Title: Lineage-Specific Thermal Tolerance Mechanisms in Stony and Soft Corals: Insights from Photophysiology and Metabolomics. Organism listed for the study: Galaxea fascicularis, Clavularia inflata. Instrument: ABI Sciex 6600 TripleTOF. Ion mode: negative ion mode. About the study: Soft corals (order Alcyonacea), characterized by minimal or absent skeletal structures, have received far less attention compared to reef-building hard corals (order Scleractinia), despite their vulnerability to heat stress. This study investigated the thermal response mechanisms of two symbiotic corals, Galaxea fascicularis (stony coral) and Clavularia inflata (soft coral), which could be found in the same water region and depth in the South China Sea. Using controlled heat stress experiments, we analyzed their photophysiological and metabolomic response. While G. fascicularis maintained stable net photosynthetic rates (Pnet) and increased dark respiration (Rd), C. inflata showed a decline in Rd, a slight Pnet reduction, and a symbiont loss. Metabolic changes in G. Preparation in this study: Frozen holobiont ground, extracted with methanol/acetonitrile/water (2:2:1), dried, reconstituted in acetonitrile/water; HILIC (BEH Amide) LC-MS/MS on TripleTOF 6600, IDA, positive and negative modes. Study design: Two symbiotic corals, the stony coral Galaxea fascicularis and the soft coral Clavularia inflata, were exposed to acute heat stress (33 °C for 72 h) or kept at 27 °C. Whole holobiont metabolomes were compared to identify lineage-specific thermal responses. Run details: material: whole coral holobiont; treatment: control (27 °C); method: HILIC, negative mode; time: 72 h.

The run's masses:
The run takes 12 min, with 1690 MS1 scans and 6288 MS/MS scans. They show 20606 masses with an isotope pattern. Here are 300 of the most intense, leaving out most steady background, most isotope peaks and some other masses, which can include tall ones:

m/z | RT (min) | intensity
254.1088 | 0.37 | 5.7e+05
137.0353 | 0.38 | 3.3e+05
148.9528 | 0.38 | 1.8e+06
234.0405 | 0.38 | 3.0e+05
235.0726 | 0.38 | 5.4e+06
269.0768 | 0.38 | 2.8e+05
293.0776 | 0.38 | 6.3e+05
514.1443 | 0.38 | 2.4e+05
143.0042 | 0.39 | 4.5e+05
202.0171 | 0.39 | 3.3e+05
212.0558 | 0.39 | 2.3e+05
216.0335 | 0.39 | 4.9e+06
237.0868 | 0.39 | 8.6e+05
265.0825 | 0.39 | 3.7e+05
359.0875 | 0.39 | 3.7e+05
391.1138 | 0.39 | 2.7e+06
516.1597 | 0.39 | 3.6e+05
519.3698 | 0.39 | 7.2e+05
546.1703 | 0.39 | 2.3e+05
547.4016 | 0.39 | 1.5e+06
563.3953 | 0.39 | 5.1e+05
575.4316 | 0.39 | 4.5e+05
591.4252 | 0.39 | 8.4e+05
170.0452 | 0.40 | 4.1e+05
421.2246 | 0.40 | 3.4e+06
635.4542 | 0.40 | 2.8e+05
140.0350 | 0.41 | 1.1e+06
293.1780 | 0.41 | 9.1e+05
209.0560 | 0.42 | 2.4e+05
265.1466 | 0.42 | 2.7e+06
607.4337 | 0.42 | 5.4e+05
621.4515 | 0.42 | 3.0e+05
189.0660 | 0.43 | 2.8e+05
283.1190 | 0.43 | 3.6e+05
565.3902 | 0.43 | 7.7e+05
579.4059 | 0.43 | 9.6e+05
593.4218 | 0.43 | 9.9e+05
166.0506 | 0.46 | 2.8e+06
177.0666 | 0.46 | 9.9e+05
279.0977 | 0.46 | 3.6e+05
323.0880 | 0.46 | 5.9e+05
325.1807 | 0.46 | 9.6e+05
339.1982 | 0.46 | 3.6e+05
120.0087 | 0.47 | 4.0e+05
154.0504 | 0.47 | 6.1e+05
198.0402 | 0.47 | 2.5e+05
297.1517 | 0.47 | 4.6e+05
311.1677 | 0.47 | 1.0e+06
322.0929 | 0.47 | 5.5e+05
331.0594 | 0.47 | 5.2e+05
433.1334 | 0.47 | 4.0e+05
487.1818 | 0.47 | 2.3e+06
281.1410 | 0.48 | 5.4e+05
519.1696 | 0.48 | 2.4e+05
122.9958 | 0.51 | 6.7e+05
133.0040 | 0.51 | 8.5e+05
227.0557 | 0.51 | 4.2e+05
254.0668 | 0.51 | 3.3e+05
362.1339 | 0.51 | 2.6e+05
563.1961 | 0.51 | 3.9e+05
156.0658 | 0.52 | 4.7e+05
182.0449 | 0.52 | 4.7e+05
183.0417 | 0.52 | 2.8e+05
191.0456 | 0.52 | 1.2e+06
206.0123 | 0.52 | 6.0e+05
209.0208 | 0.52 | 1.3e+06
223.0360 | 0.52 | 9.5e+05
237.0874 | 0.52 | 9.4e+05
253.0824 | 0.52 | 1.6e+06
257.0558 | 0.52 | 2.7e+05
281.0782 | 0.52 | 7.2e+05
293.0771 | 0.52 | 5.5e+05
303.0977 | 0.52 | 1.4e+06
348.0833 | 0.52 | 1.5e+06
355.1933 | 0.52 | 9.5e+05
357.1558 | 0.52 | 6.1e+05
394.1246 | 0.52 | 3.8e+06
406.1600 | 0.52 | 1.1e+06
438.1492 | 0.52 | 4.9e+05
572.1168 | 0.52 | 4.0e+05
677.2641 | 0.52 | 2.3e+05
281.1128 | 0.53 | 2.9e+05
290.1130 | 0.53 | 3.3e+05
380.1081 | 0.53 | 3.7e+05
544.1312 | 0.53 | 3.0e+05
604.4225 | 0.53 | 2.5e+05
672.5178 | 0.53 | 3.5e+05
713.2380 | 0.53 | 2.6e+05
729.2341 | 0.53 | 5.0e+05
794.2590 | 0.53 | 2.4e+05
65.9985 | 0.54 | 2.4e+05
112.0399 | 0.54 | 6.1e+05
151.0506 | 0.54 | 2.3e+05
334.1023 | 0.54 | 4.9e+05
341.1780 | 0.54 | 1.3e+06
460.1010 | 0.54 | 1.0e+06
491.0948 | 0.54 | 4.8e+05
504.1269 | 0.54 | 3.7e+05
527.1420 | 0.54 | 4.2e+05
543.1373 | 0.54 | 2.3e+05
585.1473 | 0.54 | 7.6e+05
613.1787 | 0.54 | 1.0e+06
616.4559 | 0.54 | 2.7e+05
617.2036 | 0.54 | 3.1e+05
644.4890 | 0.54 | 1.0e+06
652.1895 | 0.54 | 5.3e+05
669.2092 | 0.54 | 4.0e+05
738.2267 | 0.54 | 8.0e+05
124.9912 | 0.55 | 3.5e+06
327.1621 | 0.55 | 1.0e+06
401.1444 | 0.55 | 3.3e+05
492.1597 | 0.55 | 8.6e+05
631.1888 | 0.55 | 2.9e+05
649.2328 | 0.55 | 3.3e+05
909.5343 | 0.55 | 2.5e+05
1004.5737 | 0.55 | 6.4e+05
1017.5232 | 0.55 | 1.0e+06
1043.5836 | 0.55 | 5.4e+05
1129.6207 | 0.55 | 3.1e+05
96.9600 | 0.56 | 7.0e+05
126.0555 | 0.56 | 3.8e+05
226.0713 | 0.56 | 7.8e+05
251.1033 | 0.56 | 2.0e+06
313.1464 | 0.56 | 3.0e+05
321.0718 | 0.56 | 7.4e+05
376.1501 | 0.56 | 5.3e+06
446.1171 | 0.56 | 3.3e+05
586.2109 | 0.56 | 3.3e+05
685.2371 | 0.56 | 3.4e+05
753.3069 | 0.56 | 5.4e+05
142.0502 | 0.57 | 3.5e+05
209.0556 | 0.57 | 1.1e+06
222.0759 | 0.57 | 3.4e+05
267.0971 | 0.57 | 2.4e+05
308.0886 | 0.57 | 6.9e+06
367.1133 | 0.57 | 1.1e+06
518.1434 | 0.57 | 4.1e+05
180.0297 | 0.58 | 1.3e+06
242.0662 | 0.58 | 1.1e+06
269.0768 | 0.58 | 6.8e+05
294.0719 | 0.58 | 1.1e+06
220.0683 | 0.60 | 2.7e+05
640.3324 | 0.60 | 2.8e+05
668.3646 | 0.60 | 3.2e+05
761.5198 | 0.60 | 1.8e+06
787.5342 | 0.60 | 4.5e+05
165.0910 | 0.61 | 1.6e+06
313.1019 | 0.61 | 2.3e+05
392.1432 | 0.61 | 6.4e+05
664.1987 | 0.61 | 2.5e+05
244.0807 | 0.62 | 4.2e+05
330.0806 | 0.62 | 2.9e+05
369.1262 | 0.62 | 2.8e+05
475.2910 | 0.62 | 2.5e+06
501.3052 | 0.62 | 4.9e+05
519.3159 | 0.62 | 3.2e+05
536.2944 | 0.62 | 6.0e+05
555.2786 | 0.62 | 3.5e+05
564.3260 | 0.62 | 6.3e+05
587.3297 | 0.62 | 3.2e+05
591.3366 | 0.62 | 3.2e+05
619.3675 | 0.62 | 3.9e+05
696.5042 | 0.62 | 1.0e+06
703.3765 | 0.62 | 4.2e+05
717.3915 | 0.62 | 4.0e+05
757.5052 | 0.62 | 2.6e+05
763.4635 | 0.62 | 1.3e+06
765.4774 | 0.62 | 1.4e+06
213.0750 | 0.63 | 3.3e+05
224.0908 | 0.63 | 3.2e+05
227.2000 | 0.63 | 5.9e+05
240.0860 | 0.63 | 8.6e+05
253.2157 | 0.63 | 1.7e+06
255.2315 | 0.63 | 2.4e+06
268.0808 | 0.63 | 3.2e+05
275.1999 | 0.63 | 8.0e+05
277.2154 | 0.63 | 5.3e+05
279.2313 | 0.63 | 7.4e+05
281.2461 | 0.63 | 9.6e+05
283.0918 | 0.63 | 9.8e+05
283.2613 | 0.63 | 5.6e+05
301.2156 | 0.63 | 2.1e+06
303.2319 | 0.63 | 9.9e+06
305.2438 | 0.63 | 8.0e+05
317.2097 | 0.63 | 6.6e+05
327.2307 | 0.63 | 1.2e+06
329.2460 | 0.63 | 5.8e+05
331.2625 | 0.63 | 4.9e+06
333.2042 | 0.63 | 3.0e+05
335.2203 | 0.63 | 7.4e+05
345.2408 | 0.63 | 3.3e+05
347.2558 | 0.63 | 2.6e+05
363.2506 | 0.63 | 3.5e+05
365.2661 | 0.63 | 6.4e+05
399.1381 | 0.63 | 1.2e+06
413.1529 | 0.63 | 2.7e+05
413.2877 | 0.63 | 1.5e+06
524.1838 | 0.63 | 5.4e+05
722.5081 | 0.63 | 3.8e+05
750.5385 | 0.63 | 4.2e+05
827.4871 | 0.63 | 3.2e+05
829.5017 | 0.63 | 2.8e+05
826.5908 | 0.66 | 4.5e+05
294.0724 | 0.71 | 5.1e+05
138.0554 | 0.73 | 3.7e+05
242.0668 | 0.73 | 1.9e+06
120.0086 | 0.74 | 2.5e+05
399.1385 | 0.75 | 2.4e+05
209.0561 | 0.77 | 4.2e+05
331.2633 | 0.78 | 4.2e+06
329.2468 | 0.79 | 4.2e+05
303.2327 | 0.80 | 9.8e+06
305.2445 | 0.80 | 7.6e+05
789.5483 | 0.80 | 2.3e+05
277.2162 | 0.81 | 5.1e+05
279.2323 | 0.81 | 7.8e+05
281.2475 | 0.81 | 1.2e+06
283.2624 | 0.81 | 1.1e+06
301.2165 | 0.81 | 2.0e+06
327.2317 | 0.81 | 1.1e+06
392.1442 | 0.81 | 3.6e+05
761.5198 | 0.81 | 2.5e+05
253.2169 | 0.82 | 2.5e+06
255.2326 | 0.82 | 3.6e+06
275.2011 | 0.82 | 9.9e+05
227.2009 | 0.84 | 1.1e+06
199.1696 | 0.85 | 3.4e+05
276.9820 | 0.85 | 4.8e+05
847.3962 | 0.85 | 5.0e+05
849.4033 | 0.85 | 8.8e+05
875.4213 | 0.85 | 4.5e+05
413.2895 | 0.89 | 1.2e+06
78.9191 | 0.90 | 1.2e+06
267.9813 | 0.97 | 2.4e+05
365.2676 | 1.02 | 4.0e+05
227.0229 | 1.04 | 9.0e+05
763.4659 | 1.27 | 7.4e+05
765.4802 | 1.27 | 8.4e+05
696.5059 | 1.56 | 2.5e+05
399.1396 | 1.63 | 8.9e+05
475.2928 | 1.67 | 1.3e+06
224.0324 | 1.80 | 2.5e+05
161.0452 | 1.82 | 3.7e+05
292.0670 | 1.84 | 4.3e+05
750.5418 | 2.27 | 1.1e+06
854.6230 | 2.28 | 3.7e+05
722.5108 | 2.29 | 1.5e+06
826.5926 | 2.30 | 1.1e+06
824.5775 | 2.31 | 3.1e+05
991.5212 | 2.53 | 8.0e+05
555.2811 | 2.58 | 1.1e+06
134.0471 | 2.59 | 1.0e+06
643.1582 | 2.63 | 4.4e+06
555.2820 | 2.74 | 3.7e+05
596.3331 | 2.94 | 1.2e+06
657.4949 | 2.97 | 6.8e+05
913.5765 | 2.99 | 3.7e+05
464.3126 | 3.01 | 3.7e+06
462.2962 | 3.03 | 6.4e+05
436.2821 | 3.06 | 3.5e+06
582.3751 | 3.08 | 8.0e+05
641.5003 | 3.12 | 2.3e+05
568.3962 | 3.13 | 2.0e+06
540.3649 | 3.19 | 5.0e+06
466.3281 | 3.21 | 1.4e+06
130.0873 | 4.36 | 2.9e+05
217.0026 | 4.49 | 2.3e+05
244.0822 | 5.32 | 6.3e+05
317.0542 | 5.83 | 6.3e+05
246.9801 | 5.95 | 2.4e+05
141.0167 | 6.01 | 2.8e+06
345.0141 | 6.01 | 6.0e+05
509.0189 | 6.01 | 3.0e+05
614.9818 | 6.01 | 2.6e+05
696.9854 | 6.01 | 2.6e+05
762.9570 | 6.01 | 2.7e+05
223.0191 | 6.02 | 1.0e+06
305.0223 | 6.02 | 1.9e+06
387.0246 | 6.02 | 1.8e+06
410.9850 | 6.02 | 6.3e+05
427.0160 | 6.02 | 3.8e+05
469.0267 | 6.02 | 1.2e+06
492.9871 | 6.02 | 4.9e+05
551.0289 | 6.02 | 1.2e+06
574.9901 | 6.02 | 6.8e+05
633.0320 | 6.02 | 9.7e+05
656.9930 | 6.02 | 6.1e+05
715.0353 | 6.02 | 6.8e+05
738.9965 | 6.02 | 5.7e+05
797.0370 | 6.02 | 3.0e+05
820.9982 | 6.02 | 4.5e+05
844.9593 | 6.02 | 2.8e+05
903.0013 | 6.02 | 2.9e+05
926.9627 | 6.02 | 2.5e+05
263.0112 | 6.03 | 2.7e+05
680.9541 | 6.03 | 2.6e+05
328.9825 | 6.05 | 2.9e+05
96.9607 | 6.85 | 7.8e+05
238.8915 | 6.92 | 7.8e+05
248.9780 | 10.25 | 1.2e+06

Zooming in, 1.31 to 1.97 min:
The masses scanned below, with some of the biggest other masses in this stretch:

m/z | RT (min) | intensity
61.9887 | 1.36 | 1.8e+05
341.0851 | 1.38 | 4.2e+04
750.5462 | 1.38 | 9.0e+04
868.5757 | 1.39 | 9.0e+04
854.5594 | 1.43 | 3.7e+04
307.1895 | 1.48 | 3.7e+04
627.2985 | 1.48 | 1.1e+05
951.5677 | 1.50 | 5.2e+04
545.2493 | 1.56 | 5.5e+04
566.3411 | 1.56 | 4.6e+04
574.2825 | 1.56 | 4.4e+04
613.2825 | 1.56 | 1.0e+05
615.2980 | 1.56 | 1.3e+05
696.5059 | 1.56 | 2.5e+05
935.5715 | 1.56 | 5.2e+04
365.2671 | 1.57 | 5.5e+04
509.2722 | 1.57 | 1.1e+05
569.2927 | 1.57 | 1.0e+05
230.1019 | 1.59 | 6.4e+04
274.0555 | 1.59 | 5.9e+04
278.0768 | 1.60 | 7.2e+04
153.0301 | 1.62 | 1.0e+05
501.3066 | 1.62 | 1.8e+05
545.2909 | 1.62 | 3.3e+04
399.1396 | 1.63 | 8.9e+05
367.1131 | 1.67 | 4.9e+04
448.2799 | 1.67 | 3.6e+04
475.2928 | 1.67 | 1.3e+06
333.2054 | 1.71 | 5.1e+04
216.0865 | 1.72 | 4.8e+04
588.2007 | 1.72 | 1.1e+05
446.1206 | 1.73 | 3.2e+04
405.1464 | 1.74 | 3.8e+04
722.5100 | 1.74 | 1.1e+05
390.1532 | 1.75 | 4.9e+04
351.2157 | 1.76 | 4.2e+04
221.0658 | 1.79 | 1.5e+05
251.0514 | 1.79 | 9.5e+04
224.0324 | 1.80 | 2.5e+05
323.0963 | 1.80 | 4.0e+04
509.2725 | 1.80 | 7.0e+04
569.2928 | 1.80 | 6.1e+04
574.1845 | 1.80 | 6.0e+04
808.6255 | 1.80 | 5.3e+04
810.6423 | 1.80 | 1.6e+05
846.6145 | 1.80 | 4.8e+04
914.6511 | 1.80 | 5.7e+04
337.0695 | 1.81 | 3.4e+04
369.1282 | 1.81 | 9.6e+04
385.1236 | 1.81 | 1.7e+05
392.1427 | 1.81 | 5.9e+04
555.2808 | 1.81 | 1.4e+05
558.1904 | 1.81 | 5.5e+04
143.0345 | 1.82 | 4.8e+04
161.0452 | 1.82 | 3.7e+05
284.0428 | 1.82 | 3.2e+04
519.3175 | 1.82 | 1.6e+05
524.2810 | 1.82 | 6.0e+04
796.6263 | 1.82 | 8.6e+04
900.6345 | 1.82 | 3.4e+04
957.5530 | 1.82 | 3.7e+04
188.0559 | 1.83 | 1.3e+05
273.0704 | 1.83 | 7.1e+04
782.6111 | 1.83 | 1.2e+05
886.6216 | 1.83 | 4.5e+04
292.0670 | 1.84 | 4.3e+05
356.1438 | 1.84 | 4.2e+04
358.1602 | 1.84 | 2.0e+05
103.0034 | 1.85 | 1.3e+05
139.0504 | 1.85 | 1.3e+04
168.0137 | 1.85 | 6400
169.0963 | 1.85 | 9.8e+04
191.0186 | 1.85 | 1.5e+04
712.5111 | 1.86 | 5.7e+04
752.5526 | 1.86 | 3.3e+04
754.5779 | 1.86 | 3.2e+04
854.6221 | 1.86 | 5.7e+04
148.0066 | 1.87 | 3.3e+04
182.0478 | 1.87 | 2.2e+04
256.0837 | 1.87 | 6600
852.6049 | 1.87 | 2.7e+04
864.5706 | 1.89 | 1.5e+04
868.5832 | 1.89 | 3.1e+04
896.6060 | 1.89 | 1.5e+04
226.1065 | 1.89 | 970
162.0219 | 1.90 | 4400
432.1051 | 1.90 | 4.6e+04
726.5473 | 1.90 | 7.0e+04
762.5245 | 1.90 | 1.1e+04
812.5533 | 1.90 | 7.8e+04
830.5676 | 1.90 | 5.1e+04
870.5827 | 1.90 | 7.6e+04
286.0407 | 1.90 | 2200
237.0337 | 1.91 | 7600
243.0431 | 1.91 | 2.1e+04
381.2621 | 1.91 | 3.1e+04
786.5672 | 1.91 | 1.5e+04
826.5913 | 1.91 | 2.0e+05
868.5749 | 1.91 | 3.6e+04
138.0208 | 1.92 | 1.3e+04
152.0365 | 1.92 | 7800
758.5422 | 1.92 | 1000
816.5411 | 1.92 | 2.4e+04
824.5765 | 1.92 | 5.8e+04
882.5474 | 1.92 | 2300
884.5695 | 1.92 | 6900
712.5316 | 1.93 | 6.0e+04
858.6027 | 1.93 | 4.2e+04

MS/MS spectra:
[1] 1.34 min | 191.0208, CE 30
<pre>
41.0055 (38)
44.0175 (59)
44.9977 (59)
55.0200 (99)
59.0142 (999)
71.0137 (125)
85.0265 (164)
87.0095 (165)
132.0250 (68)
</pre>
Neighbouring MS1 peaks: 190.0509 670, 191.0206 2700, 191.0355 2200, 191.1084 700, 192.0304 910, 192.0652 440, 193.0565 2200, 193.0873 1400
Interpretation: Tentative composition C6H7O7-. The spectrum may be mixed.
Peak formulas, by exact mass:
  m/z 44.9977 CHO2-
  m/z 55.0200 C3H3O-
  m/z 59.0142 C2H3O2-
  m/z 71.0137 C3H3O2-
  m/z 87.0095 C3H3O3-

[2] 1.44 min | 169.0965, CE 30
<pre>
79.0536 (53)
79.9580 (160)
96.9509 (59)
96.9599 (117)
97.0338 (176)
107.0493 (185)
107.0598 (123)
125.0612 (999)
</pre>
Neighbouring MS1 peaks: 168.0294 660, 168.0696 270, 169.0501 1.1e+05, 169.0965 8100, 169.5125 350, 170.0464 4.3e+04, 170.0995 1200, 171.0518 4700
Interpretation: Tentative formulas, best first: C8H13N2O2-, score 0.53. If right, neutral C8H14N2O2, [M-H]-. If C8H13N2O2-: assigned product ions: 125.0612 C7H9O2-, 107.0598 C6H7N2-, 107.0493 C7H7O-, 79.0536 C6H7-. The spectrum may be mixed.

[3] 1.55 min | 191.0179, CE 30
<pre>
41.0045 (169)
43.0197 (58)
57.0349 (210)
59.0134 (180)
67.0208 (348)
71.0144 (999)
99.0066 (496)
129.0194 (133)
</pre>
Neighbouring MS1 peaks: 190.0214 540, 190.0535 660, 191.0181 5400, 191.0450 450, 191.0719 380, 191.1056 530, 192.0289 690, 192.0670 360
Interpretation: Ion C6H7O7-, likely [M-H]- of C6H8O7; structure open.
Peak formulas, by exact mass:
  m/z 41.0045 C2HO-
  m/z 43.0197 C2H3O-
  m/z 57.0349 C3H5O-
  m/z 59.0134 C2H3O2-
  m/z 71.0144 C3H3O2-
  m/z 129.0194 C5H5O4- loss of CH2O3
Candidates for C6H8O7 [M-H]-, with the chance of each:
  Citric acid, O=C(O)CC(O)(CC(=O)O)C(=O)O 14%
  3,5,6-trihydroxy-4-oxooxane-2-carboxylic acid, O=C1C(O)C(O)OC(C(=O)O)C1O 12%
  Isocitric acid, O=C(O)CC(C(=O)O)C(O)C(=O)O 10%
  Glucaro-1,4-lactone, O=C1OC(C(O)C(=O)O)C(O)C1O 8%
  something else 56%

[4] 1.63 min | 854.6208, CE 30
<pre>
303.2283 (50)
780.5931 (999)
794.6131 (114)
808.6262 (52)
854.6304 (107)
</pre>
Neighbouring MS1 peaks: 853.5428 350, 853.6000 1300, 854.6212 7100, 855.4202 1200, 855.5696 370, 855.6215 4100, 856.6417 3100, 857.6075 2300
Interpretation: Ion C48H89NO9P-, likely [M+CH3COO]- of C46H86NO7P; structure open.

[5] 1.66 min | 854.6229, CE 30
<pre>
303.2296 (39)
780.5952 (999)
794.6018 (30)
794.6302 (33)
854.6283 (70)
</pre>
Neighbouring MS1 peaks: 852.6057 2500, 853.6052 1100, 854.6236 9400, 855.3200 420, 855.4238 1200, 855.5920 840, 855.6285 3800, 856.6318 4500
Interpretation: Tentative composition C48H89NO9P-. This scan alone may not settle the call.

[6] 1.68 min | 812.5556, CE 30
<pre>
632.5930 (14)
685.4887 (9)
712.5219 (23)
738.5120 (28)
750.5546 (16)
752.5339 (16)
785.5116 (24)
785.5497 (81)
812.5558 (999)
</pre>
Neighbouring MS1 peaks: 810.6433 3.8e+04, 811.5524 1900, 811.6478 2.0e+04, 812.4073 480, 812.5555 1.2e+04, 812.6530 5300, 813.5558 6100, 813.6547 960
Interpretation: Mass differences fit HCN to 785.5497, C2H4O2 to 752.5339.

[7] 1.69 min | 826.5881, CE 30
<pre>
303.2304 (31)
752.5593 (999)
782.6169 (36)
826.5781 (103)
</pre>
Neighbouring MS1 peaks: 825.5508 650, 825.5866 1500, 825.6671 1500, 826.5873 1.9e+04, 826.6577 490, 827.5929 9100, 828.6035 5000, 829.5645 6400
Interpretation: Tentative composition C46H85NO9P-. This scan alone may not settle the call.

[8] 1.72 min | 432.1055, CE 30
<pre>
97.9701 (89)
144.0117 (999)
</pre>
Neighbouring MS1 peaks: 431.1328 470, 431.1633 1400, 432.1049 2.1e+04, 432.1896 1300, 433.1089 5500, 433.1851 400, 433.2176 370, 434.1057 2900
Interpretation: Tentative formulas, best first: C16H22N3O9S-, score 0.48.

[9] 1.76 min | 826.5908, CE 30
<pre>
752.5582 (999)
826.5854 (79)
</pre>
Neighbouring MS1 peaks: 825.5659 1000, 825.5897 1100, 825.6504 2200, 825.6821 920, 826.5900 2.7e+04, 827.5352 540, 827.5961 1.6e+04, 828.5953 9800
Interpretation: The ion is C46H85NO9P-.

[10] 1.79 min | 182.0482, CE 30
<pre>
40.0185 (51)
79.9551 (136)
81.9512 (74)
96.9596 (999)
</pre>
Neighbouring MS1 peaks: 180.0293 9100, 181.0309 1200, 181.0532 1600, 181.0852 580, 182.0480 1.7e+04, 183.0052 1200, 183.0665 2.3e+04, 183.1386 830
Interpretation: Ion C5H12NO4S-, likely [M-H]- of C5H13NO4S; structure open.
Peak formulas, by exact mass:
  m/z 40.0185 C2H2N-
  m/z 96.9596 HO4S- loss of C5H11N

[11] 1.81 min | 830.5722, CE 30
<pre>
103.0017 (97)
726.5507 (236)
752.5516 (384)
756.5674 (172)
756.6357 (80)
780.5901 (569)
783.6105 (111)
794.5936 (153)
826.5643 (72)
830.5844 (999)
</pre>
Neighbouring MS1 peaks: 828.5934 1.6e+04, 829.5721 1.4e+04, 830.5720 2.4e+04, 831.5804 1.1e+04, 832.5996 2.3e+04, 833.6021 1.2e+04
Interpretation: Mass differences fit HCl to 794.5936, C2H2O3 to 756.5674. Fragments with one fitting formula: 103.0017 C3H3O4-.

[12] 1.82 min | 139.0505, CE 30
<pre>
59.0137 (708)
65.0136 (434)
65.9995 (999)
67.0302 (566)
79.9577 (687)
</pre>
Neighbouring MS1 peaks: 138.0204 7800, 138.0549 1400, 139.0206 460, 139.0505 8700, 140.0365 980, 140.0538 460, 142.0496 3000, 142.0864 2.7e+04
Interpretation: Tentative composition C6H7N2O2-.
Peak formulas, by exact mass:
  m/z 59.0137 C2H3O2- loss of C4H4N2
  m/z 65.0136 C3HN2- loss of C3H6O2
  m/z 65.9995 C3NO- loss of C3H7NO
  m/z 67.0302 C3H3N2- loss of C3H4O2

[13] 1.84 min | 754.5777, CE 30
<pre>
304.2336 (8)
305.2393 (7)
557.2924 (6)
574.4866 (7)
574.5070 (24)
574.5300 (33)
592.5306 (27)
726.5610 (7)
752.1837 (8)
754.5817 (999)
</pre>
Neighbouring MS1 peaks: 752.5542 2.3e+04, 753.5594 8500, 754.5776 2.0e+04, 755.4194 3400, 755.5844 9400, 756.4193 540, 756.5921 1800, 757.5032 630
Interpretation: Probably HexCer 37:2;O3, C43H81NO9, as [M-H]-. This scan alone may not settle the call.
Peak formulas, by exact mass:
  m/z 574.4866 C36H64NO4-
  m/z 574.5070 C33H68NO6-
  m/z 574.5300 C41H68N-
  m/z 592.5306 C37H70NO4-
  m/z 754.5817 C43H80NO9- precursor

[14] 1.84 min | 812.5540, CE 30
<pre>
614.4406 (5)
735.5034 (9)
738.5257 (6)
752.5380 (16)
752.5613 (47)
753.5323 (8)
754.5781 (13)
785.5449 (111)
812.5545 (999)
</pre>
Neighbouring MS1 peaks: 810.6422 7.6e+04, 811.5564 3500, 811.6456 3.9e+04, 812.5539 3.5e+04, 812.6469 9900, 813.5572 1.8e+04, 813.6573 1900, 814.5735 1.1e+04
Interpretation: Mass differences fit HCN to 785.5449, C2H4O2 to 752.5380.

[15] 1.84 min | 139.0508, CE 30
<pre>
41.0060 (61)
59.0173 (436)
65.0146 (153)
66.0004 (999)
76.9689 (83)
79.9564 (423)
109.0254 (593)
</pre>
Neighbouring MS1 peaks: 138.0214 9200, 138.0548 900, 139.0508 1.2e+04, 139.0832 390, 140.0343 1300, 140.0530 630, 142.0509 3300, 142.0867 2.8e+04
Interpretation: Tentative composition C6H7N2O2-. Some main peaks are unassigned, so the spectrum may be mixed.

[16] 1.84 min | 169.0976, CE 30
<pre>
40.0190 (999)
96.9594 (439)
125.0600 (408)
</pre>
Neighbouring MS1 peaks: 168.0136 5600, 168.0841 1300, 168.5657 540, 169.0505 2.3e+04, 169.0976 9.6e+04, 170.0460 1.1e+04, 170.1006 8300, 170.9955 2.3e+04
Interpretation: Tentative composition C8H13N2O2-.
Peak formulas, by exact mass:
  m/z 40.0190 C2H2N-
  m/z 125.0600 C7H9O2- loss of CH4N2

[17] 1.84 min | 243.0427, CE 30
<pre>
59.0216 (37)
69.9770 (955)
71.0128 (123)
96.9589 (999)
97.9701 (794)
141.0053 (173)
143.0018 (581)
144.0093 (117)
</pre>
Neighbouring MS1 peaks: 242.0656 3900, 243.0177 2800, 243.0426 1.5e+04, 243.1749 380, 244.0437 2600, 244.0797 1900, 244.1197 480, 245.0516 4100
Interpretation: Tentative composition C9H11N2O4S-.
Peak formulas, by exact mass:
  m/z 69.9770 C2NS-
  m/z 71.0128 C3H3O2-
  m/z 96.9589 HO4S-
  m/z 97.9701 C3NOS-

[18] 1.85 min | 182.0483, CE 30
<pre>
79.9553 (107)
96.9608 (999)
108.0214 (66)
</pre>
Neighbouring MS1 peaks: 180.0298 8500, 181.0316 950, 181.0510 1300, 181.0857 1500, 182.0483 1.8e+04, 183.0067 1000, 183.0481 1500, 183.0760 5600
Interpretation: Ion C5H12NO4S-, likely [M-H]- of C5H13NO4S; structure open. Likely class: Organic sulfuric acids and derivatives.
Peak formulas, by exact mass:
  m/z 96.9608 HO4S- loss of C5H11N
Candidates for C5H13NO4S [M-H]-, with the chance of each:
  CCCNCCOS(=O)(=O)O (in silico) 10%
  CC(C)(CN)COS(=O)(=O)O (in silico) 3%
  something else 87%

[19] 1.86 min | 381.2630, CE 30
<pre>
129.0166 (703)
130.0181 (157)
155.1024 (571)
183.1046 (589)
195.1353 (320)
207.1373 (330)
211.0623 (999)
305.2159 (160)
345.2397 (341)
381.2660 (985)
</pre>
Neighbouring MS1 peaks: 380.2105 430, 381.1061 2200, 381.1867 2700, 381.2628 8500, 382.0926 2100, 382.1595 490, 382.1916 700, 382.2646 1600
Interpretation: Tentative composition C22H37O5-.
Peak formulas, by exact mass:
  m/z 183.1046 C10H15O3-
  m/z 207.1373 C13H19O2-
  m/z 211.0623 C10H11O5-
  m/z 345.2397 C22H33O3- loss of 2 H2O
  m/z 381.2660 C22H37O5- precursor
Candidates for C22H38O5 [M-H]-, with the chance of each:
  CCCCCC1C(O)CC(O)C1C=CC(O)CC=CCCCCCC(=O)O 14%
  something else 86%

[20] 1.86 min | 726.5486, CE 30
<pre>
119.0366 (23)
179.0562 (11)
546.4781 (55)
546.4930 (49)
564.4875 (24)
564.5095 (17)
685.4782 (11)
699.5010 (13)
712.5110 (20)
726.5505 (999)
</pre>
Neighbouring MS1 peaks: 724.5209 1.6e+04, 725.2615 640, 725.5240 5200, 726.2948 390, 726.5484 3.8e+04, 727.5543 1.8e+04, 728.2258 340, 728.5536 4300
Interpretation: Ion C41H76NO9-, likely [M-H]- of C41H77NO9; structure open. Likely class: Sphingolipids. This scan alone may not settle the call.
Peak formulas, by exact mass:
  m/z 119.0366 C4H7O4-
  m/z 179.0562 C6H11O6-
  m/z 546.4930 C35H64NO3-
  m/z 564.4875 C31H66NO7-
  m/z 564.5095 C39H66NO-
  m/z 726.5505 C41H76NO9- precursor

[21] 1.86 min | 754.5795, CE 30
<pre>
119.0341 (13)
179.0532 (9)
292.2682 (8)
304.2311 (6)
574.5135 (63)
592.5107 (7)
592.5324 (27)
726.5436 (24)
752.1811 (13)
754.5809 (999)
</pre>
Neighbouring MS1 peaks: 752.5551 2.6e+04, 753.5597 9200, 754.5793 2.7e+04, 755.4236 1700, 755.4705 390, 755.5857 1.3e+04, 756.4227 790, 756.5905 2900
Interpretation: Probably HexCer 37:2;O3, C43H81NO9, as [M-H]-.
Peak formulas, by exact mass:
  m/z 119.0341 C4H7O4-
  m/z 304.2311 C19H30NO2-
  m/z 592.5324 C37H70NO4-
  m/z 726.5436 C41H76NO9- loss of C2H4
  m/z 754.5809 C43H80NO9- precursor

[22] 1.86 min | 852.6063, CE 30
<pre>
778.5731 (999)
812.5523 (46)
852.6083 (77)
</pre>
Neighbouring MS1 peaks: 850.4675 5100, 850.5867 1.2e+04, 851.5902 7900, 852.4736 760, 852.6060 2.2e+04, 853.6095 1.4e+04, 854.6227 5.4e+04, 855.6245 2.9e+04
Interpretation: Probably PC O-38:5, C46H84NO7P, as [M+CH3COO]-.
Peak formulas, by exact mass:
  m/z 778.5731 C45H81NO7P- loss of C3H6O2
  m/z 852.6083 C48H87NO9P- precursor

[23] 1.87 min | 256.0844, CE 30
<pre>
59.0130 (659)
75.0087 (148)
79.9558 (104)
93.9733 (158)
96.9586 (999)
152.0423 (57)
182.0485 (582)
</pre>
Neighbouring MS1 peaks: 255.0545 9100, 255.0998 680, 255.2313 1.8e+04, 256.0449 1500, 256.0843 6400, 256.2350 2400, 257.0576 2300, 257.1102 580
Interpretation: Tentative formulas, best first: C8H18NO6S-, score 0.50. If right, neutral C8H19NO6S, [M-H]-. If C8H18NO6S-: assigned product ions: 182.0485 C5H12NO4S-, 96.9586 HO4S-, 75.0087 C2H3O3-, 59.0130 C2H3O2-.

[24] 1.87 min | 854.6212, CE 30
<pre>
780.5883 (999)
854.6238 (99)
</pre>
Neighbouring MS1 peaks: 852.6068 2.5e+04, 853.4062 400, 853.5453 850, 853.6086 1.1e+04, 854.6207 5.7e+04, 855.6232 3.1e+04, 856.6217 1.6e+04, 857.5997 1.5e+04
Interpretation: Ion C48H89NO9P-, likely [M+CH3COO]- of C46H86NO7P; structure open. This scan alone may not settle the call.
Peak formulas, by exact mass:
  m/z 780.5883 C45H83NO7P- loss of C3H6O2
  m/z 854.6238 C48H89NO9P- precursor

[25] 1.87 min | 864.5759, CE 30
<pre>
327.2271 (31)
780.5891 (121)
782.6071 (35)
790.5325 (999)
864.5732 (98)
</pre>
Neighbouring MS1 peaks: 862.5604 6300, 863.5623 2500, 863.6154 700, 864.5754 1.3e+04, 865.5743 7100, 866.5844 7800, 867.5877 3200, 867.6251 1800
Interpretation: Tentatively the lipid PC 38:6 (C46H80NO8P, [M+CH3COO]-).
Peak formulas, by exact mass:
  m/z 790.5325 C45H77NO8P- loss of C3H6O2
  m/z 864.5732 C48H83NO10P- precursor

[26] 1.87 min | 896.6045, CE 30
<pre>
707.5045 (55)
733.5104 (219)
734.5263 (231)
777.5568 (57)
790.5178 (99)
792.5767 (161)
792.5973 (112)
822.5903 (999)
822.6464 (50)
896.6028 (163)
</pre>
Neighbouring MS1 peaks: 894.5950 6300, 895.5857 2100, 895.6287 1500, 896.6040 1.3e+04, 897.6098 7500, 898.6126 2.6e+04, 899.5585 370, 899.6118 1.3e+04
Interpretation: Tentative composition C49H87NO11P-. Another ion of the same compound would help confirm this.

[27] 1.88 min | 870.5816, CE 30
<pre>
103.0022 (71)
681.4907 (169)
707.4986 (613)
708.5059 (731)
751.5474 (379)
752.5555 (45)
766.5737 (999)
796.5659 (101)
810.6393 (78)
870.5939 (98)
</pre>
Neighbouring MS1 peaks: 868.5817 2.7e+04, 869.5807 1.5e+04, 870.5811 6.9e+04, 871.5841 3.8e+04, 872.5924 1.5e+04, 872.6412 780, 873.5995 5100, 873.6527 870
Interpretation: The ion is C47H85NO11P-. Another ion of the same compound would help confirm this.
Peak formulas, by exact mass:
  m/z 103.0022 C3H3O4-
  m/z 707.4986 C41H72O7P-
  m/z 751.5474 C40H80O10P-
  m/z 752.5555 C43H79NO7P-
  m/z 870.5939 C47H85NO11P- precursor

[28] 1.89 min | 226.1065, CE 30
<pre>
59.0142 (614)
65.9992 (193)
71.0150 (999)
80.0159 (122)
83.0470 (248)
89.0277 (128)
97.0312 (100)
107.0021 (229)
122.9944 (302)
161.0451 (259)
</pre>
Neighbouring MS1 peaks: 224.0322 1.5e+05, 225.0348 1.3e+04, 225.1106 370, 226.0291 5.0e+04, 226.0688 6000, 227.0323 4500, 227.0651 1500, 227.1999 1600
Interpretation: Tentative formulas, best first: C11H16NO4-, score 0.57. If right, neutral C11H17NO4, [M-H]-. If C11H16NO4-: peaks explained: 97.0312 C5H5O2-, 80.0159 C4H2NO-, 71.0150 C3H3O2-, 65.9992 C3NO-, 59.0142 C2H3O2-. The spectrum may be mixed.

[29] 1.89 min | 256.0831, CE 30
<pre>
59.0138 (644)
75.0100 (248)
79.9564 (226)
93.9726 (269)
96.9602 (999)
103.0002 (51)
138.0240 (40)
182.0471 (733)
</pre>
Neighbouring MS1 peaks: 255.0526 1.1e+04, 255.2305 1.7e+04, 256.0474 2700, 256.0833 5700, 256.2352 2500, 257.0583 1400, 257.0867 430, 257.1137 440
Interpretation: Fragments with one fitting formula: 75.0100 C2H3O3-, 59.0138 C2H3O2-.

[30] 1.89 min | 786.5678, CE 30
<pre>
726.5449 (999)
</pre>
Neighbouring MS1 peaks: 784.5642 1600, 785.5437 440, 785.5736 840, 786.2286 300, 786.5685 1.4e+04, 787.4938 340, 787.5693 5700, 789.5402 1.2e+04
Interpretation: Comes out with scan 20, and the two masses fit one molecule, C41H77NO9, as [M-H]- there and [M+CH3COO]- here. From this scan alone: Probably HexCer 36:2;O3, C42H79NO9, as [M+HCOO]-.
Peak formulas, by exact mass:
  m/z 726.5449 C41H76NO9- loss of C2H4O2

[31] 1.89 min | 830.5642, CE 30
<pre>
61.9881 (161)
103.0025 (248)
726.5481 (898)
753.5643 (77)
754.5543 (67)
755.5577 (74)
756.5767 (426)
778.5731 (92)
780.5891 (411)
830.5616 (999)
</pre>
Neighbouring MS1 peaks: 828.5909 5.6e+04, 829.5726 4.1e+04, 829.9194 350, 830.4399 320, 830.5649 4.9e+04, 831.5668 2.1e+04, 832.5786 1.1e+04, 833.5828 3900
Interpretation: Fragments with one fitting formula: 103.0025 C3H3O4-.

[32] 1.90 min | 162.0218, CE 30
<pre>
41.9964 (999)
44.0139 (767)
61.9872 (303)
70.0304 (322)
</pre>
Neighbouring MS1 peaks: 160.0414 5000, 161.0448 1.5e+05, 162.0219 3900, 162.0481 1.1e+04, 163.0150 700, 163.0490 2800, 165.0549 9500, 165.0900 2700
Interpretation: The ion is C5H8NO3S-. This scan alone may not settle the call. The spectrum may be mixed.
Peak formulas, by exact mass:
  m/z 44.0139 CH2NO-
  m/z 70.0304 C3H4NO- loss of C2H4O2S

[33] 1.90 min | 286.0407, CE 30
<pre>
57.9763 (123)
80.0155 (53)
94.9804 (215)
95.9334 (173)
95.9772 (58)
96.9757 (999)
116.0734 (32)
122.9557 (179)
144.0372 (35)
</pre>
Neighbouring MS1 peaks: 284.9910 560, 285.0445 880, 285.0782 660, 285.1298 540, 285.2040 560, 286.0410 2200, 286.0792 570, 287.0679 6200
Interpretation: Fragments with one fitting formula: 80.0155 C4H2NO-. Tentative formulas, best first: C10H13N3O3PS-, score 0.08.

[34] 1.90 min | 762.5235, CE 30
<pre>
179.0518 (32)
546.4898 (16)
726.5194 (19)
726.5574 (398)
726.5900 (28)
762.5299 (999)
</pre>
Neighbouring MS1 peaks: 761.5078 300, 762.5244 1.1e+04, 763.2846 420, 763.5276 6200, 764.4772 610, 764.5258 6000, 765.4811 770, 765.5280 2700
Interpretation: Comes out with scan 20, and the two masses fit one molecule, C41H77NO9, as [M-H]- there and [M+Cl]- here. Tentatively the lipid HexCer 35:2;O3 (C41H77NO9, [M+Cl]-). Another ion of the same compound would help confirm this.
Peak formulas, by exact mass:
  m/z 179.0518 C13H7O-
  m/z 546.4898 C35H64NO3-
  m/z 726.5574 C41H76NO9- loss of HCl
  m/z 762.5299 C41H77ClNO9- precursor

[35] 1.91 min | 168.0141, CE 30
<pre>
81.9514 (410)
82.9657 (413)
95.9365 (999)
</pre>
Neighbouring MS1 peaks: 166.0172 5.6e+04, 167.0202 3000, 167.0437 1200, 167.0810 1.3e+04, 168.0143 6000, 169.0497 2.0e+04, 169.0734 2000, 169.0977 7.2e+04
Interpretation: Tentative composition C4H8NO4S-. What was isolated is the M+2 isotope of that ion.

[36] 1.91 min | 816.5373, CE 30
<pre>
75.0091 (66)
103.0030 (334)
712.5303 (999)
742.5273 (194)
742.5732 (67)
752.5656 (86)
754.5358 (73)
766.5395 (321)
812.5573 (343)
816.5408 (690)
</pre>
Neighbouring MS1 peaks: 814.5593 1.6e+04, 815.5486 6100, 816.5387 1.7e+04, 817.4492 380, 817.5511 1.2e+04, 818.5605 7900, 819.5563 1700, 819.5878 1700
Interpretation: Fragments with one fitting formula: 103.0030 C3H3O4-, 75.0091 C2H3O3-.

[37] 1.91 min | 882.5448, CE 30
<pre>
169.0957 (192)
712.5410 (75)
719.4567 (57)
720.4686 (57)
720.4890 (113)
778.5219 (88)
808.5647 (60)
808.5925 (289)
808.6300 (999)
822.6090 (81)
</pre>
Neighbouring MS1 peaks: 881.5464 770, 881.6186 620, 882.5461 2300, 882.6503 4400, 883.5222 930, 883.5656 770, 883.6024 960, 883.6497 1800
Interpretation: Tentative composition C45H82NNaO12P-. Another ion of the same compound would help confirm this. Some main peaks are unassigned, so the spectrum may be mixed. The spectrum may be mixed.

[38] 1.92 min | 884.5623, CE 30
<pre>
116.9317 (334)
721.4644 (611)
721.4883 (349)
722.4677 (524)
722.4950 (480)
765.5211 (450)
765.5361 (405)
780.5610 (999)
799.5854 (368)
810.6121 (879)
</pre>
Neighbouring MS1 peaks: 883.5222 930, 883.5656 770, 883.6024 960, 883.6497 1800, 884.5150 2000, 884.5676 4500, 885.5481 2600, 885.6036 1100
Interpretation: Tentative composition C47H83NO12P-. Another ion of the same compound would help confirm this.

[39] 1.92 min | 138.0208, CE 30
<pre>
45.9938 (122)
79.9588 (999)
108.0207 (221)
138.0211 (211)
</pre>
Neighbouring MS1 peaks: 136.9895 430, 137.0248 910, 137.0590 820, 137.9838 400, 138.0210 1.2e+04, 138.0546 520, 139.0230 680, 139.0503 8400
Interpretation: Tentatively Homotaurine, NCCCS(=O)(=O)O (C3H9NO3S, [M-H]-).
Candidates for C3H9NO3S [M-H]-, with the chance of each:
  Homotaurine, NCCCS(=O)(=O)O 52%
  N-Methyltaurine, CNCCS(=O)(=O)O 9%
  something else 39%

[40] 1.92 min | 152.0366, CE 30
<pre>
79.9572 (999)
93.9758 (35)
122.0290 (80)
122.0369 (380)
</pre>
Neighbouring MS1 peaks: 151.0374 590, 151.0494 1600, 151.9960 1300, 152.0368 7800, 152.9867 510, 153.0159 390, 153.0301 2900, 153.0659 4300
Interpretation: Tentative composition C4H10NO3S-.
Peak formulas, by exact mass:
  m/z 122.0290 C3H8NO2S- loss of CH2O

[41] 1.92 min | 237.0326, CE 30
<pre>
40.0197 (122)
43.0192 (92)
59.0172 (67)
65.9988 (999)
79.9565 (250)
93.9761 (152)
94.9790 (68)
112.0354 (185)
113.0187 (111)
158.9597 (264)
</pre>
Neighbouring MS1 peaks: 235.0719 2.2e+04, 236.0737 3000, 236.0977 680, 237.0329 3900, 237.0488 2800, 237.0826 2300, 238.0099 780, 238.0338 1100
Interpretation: Fragments with one fitting formula: 43.0192 C2H3O-, 40.0197 C2H2N-. The spectrum may be mixed.

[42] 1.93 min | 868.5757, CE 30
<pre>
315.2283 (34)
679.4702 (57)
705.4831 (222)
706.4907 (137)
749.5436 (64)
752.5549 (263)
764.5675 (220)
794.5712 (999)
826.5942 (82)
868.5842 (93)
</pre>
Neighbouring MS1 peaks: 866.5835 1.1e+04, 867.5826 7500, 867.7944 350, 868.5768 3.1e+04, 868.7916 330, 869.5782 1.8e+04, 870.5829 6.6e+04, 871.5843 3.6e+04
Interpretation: Probably HexCer 37:2;O3, C43H81NO9, as [M+CF3COO]-. Another ion of the same compound would help confirm this.
Peak formulas, by exact mass:
  m/z 679.4702 C37H66F3O7-
  m/z 794.5712 C43H79F3NO8- loss of C2H2O3
  m/z 868.5842 C45H81F3NO11- precursor

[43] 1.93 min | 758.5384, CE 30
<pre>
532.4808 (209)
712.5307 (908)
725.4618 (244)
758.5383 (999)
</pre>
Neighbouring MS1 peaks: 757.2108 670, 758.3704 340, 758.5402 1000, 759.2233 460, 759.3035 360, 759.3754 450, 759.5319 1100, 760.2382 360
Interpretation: The ion is C41H76NO11-. Likely class: Sphingolipids. Another ion of the same compound would help confirm this.
Peak formulas, by exact mass:
  m/z 712.5307 C40H74NO9- loss of CH2O2
  m/z 758.5383 C41H76NO11- precursor

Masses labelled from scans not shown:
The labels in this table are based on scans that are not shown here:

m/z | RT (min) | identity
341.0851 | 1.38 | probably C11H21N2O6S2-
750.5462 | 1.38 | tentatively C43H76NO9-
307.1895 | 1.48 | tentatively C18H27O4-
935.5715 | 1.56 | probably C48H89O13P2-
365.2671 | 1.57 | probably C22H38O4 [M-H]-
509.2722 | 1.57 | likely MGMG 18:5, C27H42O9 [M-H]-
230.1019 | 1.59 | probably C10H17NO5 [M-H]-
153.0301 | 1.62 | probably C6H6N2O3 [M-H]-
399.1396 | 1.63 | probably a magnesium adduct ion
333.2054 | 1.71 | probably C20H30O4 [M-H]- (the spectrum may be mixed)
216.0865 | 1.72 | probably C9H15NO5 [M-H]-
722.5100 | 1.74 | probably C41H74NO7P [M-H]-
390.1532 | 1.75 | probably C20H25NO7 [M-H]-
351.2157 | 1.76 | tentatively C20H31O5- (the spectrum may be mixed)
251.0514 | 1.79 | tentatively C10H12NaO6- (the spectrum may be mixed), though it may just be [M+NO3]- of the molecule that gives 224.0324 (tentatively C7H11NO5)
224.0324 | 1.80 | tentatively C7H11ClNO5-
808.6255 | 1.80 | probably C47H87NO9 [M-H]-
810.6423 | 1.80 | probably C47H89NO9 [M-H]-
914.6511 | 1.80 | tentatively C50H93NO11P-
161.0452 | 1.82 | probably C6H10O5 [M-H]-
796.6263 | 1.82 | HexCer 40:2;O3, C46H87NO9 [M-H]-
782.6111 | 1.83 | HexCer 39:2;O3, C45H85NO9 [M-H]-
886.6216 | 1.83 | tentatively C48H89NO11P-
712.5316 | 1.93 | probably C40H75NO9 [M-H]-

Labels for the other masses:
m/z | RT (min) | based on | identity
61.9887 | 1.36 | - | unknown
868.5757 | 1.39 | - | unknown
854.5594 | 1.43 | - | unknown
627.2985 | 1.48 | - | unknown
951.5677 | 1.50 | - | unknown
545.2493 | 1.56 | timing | probably [M+Cl]- of the molecule that gives 509.2722 (likely MGMG 18:5)
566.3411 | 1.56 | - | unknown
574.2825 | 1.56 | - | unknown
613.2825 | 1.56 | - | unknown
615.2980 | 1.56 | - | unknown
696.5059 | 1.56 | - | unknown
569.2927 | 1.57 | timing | probably [M+CH3COO]- of the molecule that gives 509.2722 (likely MGMG 18:5)
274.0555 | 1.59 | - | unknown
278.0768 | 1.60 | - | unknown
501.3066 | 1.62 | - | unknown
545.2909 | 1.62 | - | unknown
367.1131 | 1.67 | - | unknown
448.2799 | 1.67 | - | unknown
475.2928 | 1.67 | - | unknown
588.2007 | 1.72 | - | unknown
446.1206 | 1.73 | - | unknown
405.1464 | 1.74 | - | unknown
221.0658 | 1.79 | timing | probably [M+CH3COO]- of the molecule that gives 161.0452 (C6H10O5)
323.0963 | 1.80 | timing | probably [2M-H]- of the molecule that gives 161.0452 (C6H10O5)
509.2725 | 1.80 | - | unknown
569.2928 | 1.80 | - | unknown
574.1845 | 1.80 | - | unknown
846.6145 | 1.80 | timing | probably [M+Cl]- of the molecule that gives 810.6423 (C47H89NO9)
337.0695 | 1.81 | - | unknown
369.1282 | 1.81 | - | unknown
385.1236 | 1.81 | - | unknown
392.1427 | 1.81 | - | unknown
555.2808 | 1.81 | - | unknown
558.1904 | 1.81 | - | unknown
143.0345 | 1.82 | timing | probably [M-H-H2O]- of the molecule that gives 161.0452 (C6H10O5)
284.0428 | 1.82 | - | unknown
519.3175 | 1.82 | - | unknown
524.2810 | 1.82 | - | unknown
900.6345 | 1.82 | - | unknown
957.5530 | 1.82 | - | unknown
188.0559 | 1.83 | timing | probably [M-H]- of the molecule that gives 224.0324 (tentatively C7H11NO5)
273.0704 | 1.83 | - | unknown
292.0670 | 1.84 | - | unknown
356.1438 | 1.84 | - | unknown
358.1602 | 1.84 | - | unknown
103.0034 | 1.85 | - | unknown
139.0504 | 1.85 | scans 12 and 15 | tentatively C6H7N2O2-
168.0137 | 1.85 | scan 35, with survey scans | probably an isotope peak of 166.0173
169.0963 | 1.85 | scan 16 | tentatively C8H13N2O2-
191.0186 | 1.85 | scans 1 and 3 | probably C6H8O7 [M-H]-
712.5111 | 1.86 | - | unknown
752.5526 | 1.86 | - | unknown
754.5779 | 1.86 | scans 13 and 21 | likely HexCer 37:2;O3, C43H81NO9 [M-H]-
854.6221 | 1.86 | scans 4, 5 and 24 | probably C46H86NO7P [M+CH3COO]-
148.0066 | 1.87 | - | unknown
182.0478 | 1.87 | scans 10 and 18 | probably C5H13NO4S [M-H]-
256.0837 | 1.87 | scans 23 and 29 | unknown
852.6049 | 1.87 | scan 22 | likely PC O-38:5, C46H84NO7P [M+CH3COO]-
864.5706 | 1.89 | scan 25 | tentatively PC 38:6, C46H80NO8P [M+CH3COO]-
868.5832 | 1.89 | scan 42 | likely HexCer 37:2;O3, C43H81NO9 [M+CF3COO]-
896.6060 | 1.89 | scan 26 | tentatively C49H87NO11P-
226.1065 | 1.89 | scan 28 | unknown
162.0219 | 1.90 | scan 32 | probably C5H8NO3S- (the spectrum may be mixed)
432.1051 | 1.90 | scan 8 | unknown
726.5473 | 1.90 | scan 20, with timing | probably [M-H]- of the molecule that gives 762.5245 (tentatively HexCer 35:2;O3)
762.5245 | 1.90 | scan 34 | tentatively HexCer 35:2;O3, C41H77NO9 [M+Cl]-
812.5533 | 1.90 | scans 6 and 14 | unknown
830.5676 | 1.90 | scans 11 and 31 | unknown
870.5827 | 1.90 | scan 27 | probably C47H85NO11P-
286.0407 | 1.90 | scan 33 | unknown
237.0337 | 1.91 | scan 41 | unknown
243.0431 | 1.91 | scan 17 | tentatively C9H11N2O4S-
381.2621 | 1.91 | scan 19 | tentatively C22H37O5-
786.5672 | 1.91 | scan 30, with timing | likely HexCer 36:2;O3, C42H79NO9 [M+HCOO]-, though it may just be [M+CH3COO]- of the molecule that gives 762.5245 (tentatively HexCer 35:2;O3)
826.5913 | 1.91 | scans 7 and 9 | tentatively C46H85NO9P-
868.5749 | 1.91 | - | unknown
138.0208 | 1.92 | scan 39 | tentatively Homotaurine, C3H9NO3S [M-H]-
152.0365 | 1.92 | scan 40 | tentatively C4H10NO3S-
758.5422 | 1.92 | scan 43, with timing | probably [M+HCOO]- of the molecule that gives 712.5316 (C40H75NO9)
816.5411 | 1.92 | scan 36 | unknown
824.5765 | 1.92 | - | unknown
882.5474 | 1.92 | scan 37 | tentatively C45H82NNaO12P- (the spectrum may be mixed)
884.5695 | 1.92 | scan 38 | tentatively C47H83NO12P-
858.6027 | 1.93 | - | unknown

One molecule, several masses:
- At 1.57 min, 3 masses probably come from one molecule, likely MGMG 18:5 (C27H42O9): 509.2722 [M-H]-, 569.2927 [M+CH3COO]- and 545.2493 [M+Cl]-.
- At 1.80 min, 2 masses probably come from one molecule, C47H89NO9: 810.6423 [M-H]- and 846.6145 [M+Cl]-.
- At 1.80 min, 2 masses probably come from one molecule, C7H11NO5: 224.0324 [M+Cl]- and 188.0559 [M-H]-.
- At 1.82 min, 4 masses probably come from one molecule, C6H10O5: 161.0452 [M-H]-, 221.0658 [M+CH3COO]-, 143.0345 [M-H-H2O]- and 323.0963 [2M-H]-.
- At 1.90 min, 2 masses probably come from one molecule, tentatively HexCer 35:2;O3 (C41H77NO9): 762.5245 [M+Cl]- and 726.5473 [M-H]-.
- At 1.93 min, 2 masses probably come from one molecule, C40H75NO9: 712.5316 [M-H]- and 758.5422 [M+HCOO]-.